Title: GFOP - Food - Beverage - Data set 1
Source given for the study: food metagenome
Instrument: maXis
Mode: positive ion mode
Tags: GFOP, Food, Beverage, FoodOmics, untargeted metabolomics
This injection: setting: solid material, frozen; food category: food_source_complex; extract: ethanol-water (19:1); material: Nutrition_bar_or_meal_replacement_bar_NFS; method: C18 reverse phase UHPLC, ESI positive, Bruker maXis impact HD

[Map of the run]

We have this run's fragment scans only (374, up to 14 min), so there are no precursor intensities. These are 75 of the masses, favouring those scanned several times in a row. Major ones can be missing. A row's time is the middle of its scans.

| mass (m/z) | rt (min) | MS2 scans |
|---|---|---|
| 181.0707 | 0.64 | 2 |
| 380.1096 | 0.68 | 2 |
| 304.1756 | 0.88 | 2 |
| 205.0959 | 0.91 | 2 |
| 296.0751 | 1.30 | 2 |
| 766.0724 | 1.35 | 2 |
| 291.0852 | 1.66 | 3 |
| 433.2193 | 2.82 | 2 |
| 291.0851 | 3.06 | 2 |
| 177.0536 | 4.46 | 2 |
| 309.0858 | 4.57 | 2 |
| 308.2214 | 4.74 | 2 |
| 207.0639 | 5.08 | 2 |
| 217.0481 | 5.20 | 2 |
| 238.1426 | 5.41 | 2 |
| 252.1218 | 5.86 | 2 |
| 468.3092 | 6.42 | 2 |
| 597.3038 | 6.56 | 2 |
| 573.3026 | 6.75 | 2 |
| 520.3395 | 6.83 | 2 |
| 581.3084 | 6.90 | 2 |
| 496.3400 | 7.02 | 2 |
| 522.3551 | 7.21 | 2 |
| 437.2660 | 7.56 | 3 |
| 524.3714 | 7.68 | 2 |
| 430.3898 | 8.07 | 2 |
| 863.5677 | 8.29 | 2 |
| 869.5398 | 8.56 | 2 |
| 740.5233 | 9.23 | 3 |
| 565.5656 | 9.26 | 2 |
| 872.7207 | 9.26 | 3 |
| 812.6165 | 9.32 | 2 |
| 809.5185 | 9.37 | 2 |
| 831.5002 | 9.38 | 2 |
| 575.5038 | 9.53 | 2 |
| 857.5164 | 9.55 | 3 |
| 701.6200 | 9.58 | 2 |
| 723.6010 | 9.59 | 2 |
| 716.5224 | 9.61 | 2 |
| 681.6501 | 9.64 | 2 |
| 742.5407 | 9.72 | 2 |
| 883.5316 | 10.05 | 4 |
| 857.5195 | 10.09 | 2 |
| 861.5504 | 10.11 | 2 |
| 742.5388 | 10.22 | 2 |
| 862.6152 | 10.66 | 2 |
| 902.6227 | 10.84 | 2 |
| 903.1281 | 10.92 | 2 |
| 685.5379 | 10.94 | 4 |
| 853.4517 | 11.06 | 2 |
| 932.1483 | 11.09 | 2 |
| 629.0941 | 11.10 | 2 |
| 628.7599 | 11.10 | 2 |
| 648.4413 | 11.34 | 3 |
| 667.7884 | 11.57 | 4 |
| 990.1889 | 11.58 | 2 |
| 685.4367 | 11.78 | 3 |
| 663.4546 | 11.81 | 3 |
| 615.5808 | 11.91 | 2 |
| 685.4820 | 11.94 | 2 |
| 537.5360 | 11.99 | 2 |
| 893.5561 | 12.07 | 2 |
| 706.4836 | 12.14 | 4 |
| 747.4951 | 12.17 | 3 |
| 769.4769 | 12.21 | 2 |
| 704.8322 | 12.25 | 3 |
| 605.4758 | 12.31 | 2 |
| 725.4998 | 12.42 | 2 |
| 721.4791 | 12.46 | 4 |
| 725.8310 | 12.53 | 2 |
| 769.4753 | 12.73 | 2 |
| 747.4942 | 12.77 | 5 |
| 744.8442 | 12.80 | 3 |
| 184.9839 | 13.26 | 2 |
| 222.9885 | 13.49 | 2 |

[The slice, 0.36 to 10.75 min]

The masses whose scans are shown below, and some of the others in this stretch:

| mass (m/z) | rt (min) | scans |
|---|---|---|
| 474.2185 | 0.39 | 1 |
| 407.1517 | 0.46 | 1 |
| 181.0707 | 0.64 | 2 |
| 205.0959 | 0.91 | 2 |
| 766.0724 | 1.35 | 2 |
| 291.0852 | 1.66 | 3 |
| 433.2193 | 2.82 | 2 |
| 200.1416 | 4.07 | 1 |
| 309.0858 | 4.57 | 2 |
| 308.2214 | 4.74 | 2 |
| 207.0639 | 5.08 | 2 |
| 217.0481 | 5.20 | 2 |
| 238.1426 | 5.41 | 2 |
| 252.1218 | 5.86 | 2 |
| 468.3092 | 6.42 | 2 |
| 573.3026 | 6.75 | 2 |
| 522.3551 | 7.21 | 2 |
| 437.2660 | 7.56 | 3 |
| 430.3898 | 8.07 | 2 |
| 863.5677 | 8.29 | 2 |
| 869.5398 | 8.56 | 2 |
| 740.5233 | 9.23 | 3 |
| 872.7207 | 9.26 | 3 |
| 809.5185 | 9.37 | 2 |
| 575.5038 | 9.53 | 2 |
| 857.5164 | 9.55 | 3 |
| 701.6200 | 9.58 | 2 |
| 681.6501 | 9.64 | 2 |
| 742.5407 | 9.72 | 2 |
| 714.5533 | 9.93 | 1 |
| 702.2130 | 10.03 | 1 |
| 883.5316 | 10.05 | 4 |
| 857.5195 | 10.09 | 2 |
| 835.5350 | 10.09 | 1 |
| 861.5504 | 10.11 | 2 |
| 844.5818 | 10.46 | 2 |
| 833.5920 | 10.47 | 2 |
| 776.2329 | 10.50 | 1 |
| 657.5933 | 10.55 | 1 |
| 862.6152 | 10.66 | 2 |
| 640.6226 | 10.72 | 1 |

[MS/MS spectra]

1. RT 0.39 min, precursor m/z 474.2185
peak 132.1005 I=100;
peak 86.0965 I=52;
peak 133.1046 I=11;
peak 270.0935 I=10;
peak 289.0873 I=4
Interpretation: Tentative composition C18H36NO13+. Another ion of the same compound would help confirm this.

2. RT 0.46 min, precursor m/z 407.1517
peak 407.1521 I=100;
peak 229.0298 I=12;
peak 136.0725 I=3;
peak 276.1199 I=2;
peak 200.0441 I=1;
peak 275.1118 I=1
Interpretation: Candidate ion formulas, none certain: C15H28NaO11+ 0.37. Precursor loses C5H8O4 to 275.1118.

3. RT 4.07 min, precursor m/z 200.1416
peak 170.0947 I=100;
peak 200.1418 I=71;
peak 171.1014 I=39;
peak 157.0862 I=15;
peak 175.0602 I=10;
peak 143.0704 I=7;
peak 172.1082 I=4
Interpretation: Tentative composition C14H18N+.
Structure candidates for C14H17N [M+H]+, most likely first:
- 6-butan-2-yl-2-methylquinoline, CCC(C)c1ccc2nc(C)ccc2c1, p=0.13
- 2-butan-2-yl-4-methylquinoline, CCC(C)c1cc(C)c2ccccc2n1, p=0.07
- none of these, p=0.80

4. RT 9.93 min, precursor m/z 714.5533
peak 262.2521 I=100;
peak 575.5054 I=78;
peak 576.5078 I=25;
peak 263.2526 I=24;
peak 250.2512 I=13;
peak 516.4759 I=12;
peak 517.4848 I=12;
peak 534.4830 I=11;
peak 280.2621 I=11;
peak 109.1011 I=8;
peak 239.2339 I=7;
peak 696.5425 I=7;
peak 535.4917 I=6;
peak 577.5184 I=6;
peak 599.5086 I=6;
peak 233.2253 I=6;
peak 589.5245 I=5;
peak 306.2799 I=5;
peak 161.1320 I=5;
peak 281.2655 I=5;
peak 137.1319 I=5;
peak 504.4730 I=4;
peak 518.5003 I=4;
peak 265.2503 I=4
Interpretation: A weak lead: HexCer 34:2;O3, C40H75NO9, [M+H]+.

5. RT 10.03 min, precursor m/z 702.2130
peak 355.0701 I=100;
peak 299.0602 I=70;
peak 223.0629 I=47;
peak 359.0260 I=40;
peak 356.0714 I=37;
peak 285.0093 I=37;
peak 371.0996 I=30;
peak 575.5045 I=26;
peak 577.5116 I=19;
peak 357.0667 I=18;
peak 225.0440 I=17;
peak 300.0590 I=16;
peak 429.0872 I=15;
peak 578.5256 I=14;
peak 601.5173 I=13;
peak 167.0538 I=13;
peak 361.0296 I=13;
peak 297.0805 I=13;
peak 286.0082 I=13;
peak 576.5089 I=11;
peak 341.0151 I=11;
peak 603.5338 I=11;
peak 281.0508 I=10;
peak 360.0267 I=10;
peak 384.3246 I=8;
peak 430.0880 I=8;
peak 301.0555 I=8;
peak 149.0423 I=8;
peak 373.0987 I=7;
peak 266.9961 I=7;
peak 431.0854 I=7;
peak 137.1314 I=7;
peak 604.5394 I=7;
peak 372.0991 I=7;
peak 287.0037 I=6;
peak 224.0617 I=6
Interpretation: Likely siloxane background ion.

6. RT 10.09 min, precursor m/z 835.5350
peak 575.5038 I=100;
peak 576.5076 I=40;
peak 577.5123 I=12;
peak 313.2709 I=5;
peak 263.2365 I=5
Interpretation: A weak lead: PI 34:2, C43H79O13P, [M+H]+.

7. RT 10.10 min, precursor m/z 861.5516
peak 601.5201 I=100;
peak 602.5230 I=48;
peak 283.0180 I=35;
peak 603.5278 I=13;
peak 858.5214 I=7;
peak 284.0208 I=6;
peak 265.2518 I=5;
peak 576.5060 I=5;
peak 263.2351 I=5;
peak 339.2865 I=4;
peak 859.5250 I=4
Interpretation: Likely formula C45H81O13P ([M+H]+, ion C45H82O13P+).

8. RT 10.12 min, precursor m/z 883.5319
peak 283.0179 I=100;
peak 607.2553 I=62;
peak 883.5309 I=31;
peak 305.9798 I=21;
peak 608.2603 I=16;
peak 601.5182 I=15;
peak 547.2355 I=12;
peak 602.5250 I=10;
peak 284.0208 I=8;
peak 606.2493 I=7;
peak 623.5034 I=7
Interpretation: Comes out with scan 7, and together they fit one molecule, C45H81O13P, as [M+H]+ there and [M+Na]+ here. That would make the ion C45H81NaO13P+.

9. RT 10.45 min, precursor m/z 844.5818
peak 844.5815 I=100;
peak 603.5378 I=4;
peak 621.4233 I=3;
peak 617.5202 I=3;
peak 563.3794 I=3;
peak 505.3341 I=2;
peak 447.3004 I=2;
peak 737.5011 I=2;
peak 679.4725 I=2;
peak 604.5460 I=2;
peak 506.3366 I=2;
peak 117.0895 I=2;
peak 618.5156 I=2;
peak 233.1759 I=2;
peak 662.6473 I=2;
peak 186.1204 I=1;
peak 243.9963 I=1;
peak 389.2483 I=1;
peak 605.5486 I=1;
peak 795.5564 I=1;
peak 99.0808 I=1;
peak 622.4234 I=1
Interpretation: Tentative composition C49H83NO8P+. This scan alone may not settle the call.

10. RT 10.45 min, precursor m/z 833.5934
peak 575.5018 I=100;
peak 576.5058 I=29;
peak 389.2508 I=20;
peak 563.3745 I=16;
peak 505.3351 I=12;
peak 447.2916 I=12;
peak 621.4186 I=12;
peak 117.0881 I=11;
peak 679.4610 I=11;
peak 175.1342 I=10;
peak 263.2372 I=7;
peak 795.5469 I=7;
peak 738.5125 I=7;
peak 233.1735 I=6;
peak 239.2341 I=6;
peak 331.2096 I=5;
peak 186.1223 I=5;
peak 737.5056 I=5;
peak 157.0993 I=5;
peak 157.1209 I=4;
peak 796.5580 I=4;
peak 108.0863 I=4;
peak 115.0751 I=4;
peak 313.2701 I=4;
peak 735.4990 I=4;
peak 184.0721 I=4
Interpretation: Tentative composition C47H87NaO8P+. Another ion of the same compound would help confirm this.

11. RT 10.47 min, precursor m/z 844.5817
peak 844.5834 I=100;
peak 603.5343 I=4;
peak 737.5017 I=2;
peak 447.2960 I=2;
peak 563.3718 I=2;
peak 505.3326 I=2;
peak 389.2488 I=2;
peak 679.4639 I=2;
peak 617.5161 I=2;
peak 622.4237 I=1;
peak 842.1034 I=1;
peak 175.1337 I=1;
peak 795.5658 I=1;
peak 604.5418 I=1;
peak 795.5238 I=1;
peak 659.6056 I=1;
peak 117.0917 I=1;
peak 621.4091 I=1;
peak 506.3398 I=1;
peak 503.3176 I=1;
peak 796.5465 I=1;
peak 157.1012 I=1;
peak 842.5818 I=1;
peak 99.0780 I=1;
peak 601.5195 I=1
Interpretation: Tentative composition C49H83NO8P+. This scan alone may not settle the call.

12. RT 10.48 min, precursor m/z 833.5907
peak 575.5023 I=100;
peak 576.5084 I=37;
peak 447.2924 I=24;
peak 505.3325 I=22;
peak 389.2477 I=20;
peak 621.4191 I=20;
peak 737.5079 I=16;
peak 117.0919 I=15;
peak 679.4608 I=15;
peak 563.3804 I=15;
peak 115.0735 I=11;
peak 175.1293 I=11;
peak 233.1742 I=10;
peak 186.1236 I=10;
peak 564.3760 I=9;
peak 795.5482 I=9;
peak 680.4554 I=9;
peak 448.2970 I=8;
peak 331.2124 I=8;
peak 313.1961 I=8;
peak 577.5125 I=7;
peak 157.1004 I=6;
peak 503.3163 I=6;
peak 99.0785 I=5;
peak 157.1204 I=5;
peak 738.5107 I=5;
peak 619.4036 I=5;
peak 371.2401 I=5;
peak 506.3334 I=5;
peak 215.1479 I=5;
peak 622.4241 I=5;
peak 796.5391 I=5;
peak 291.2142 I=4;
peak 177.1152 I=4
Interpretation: Tentative composition C47H87NaO8P+. Another ion of the same compound would help confirm this.

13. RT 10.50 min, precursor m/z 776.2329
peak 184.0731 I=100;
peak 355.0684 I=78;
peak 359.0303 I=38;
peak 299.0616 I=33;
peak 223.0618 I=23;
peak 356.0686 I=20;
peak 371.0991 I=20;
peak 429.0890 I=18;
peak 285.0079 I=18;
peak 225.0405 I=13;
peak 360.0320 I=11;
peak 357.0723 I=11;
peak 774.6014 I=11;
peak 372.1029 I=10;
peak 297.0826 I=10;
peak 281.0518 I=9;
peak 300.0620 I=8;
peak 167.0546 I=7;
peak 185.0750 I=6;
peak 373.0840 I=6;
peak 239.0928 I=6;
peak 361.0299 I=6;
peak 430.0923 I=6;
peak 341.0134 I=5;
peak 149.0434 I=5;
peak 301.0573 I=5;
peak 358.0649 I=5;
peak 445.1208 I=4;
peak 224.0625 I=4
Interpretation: Likely siloxane background ion.

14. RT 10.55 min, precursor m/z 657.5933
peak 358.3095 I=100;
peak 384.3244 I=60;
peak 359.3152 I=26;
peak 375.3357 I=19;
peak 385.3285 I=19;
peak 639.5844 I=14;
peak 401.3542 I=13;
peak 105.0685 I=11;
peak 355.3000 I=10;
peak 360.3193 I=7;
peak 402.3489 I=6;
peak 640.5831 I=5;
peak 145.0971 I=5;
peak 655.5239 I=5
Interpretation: Tentative composition C42H77N2O3+.

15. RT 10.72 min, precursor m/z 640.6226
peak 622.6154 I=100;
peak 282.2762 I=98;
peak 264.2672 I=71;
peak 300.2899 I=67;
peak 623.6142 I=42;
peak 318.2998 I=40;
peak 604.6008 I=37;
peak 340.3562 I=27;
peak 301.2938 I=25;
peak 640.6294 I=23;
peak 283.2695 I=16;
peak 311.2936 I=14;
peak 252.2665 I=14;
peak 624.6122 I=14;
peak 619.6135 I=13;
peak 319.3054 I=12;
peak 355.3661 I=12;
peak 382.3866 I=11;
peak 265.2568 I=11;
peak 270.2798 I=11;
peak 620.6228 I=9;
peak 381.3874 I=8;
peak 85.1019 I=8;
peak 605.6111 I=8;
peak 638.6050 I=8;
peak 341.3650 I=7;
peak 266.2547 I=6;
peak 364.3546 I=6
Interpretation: Probably Cer 40:0;O3, C40H81NO4, as [M+H]+.

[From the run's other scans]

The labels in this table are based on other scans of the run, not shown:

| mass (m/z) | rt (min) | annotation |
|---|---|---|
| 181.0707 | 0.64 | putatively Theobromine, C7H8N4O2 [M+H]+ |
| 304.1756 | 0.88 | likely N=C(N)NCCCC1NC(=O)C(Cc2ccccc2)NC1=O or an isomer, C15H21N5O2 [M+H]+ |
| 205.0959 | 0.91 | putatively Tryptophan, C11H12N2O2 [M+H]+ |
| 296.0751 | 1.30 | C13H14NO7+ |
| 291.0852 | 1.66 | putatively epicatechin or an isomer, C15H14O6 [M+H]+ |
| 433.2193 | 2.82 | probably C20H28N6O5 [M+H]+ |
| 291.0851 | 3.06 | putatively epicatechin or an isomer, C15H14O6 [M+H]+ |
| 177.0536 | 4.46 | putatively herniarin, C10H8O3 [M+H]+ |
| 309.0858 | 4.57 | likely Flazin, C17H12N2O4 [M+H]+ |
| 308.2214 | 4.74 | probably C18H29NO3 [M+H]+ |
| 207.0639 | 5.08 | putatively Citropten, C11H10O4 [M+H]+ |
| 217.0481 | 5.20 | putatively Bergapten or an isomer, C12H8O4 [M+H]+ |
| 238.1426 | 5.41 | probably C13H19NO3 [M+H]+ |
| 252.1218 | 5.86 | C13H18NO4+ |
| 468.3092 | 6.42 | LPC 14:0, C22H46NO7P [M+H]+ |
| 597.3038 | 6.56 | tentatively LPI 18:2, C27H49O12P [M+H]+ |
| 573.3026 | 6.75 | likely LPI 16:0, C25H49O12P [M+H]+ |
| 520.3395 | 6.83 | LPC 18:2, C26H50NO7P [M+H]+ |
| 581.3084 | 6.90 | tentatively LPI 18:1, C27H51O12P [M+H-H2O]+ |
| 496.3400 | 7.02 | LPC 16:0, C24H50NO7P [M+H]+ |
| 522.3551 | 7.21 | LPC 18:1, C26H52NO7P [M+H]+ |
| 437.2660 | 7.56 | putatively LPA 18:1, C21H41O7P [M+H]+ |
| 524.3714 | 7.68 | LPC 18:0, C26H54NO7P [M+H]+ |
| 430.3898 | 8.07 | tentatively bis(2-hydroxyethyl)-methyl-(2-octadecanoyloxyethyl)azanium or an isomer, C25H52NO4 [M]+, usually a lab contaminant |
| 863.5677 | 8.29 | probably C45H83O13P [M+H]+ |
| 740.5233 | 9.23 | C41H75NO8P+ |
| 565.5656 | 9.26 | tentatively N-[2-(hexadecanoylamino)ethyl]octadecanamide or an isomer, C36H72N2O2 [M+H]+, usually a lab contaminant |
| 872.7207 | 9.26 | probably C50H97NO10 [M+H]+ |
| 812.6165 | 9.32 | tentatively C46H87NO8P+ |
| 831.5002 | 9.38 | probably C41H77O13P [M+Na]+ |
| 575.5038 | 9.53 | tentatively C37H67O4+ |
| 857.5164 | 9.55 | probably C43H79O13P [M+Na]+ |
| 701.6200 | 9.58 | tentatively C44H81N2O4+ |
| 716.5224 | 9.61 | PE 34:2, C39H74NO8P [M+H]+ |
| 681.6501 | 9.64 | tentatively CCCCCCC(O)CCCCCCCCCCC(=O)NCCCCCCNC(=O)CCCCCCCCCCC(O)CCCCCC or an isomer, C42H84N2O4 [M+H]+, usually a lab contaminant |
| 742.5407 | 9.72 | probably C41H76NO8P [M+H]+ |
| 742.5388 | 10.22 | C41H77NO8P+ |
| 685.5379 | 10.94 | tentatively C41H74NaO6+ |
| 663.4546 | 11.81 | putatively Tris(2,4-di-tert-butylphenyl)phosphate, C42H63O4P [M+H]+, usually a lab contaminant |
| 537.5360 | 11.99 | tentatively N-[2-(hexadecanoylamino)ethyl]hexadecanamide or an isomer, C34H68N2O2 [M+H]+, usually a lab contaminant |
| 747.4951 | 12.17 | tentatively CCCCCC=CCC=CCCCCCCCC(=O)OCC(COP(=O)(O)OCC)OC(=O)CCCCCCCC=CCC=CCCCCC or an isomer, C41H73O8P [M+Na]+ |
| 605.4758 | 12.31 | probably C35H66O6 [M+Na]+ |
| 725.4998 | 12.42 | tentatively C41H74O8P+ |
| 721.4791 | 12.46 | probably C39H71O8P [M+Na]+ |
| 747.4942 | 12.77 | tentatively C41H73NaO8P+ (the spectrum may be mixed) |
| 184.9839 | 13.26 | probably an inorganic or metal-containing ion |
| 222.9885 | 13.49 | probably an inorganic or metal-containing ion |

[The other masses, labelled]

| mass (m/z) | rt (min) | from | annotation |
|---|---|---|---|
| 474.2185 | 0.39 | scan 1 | tentatively C18H36NO13+ |
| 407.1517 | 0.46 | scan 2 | unassigned |
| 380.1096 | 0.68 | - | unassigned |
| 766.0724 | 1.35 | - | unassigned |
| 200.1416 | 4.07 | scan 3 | tentatively C14H18N+ |
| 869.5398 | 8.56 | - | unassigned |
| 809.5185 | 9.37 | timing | probably [M+H]+ of the molecule that gives 831.5002 (C41H77O13P) |
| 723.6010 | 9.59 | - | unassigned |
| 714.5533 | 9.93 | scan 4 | tentatively HexCer 34:2;O3, C40H75NO9 [M+H]+ |
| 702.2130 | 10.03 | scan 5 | probably a siloxane background ion |
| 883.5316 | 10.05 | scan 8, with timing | probably [M+Na]+ of the molecule that gives 861.5504 (C45H81O13P) |
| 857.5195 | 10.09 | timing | probably [M+Na]+ of the molecule that gives 835.5350 (tentatively PI 34:2) |
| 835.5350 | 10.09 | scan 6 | tentatively PI 34:2, C43H79O13P [M+H]+ |
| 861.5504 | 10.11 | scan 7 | probably C45H81O13P [M+H]+ |
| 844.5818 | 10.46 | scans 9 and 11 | tentatively C49H83NO8P+ |
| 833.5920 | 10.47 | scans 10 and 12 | tentatively C47H87NaO8P+ |
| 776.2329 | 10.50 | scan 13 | probably a siloxane background ion |
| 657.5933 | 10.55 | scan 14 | tentatively C42H77N2O3+ |
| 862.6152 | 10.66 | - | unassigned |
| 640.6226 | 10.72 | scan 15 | likely Cer 40:0;O3, C40H81NO4 [M+H]+ |
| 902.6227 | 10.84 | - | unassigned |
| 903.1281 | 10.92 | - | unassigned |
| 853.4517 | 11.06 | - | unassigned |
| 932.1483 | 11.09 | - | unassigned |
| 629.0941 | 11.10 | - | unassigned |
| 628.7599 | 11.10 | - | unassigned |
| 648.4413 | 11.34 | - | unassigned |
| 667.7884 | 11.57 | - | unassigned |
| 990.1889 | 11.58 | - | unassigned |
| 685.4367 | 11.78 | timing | probably [M+Na]+ of the molecule that gives 663.4546 (putatively Tris(2,4-di-tert-butylphenyl)phosphate), usually a lab contaminant |
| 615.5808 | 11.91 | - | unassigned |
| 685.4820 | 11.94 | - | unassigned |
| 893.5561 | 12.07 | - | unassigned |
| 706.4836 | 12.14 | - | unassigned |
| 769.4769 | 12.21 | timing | probably [M+2Na-H]+ of the molecule that gives 747.4951 (C41H73O8P) |
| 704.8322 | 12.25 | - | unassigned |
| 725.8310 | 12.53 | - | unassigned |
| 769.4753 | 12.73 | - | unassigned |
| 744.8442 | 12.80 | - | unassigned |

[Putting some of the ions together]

- At 9.38 min, 2 masses probably come from one molecule, C41H77O13P: 831.5002 [M+Na]+ and 809.5185 [M+H]+.
- At 10.09 min, 2 masses probably come from one molecule, tentatively PI 34:2 (C43H79O13P): 835.5350 [M+H]+ and 857.5195 [M+Na]+.
- At 10.11 min, 2 masses probably come from one molecule, C45H81O13P: 861.5504 [M+H]+ and 883.5316 [M+Na]+.
- At 11.81 min, 2 masses probably come from one molecule, putatively Tris(2,4-di-tert-butylphenyl)phosphate (C42H63O4P), usually a lab contaminant: 663.4546 [M+H]+ and 685.4367 [M+Na]+.
- At 12.17 min, 2 masses probably come from one molecule, tentatively CCCCCC=CCC=CCCCCCCCC(=O)OCC(COP(=O)(O)OCC)OC(=O)CCCCCCCC=CCC=CCCCCC or an isomer (C41H73O8P): 747.4951 [M+Na]+ and 769.4769 [M+2Na-H]+.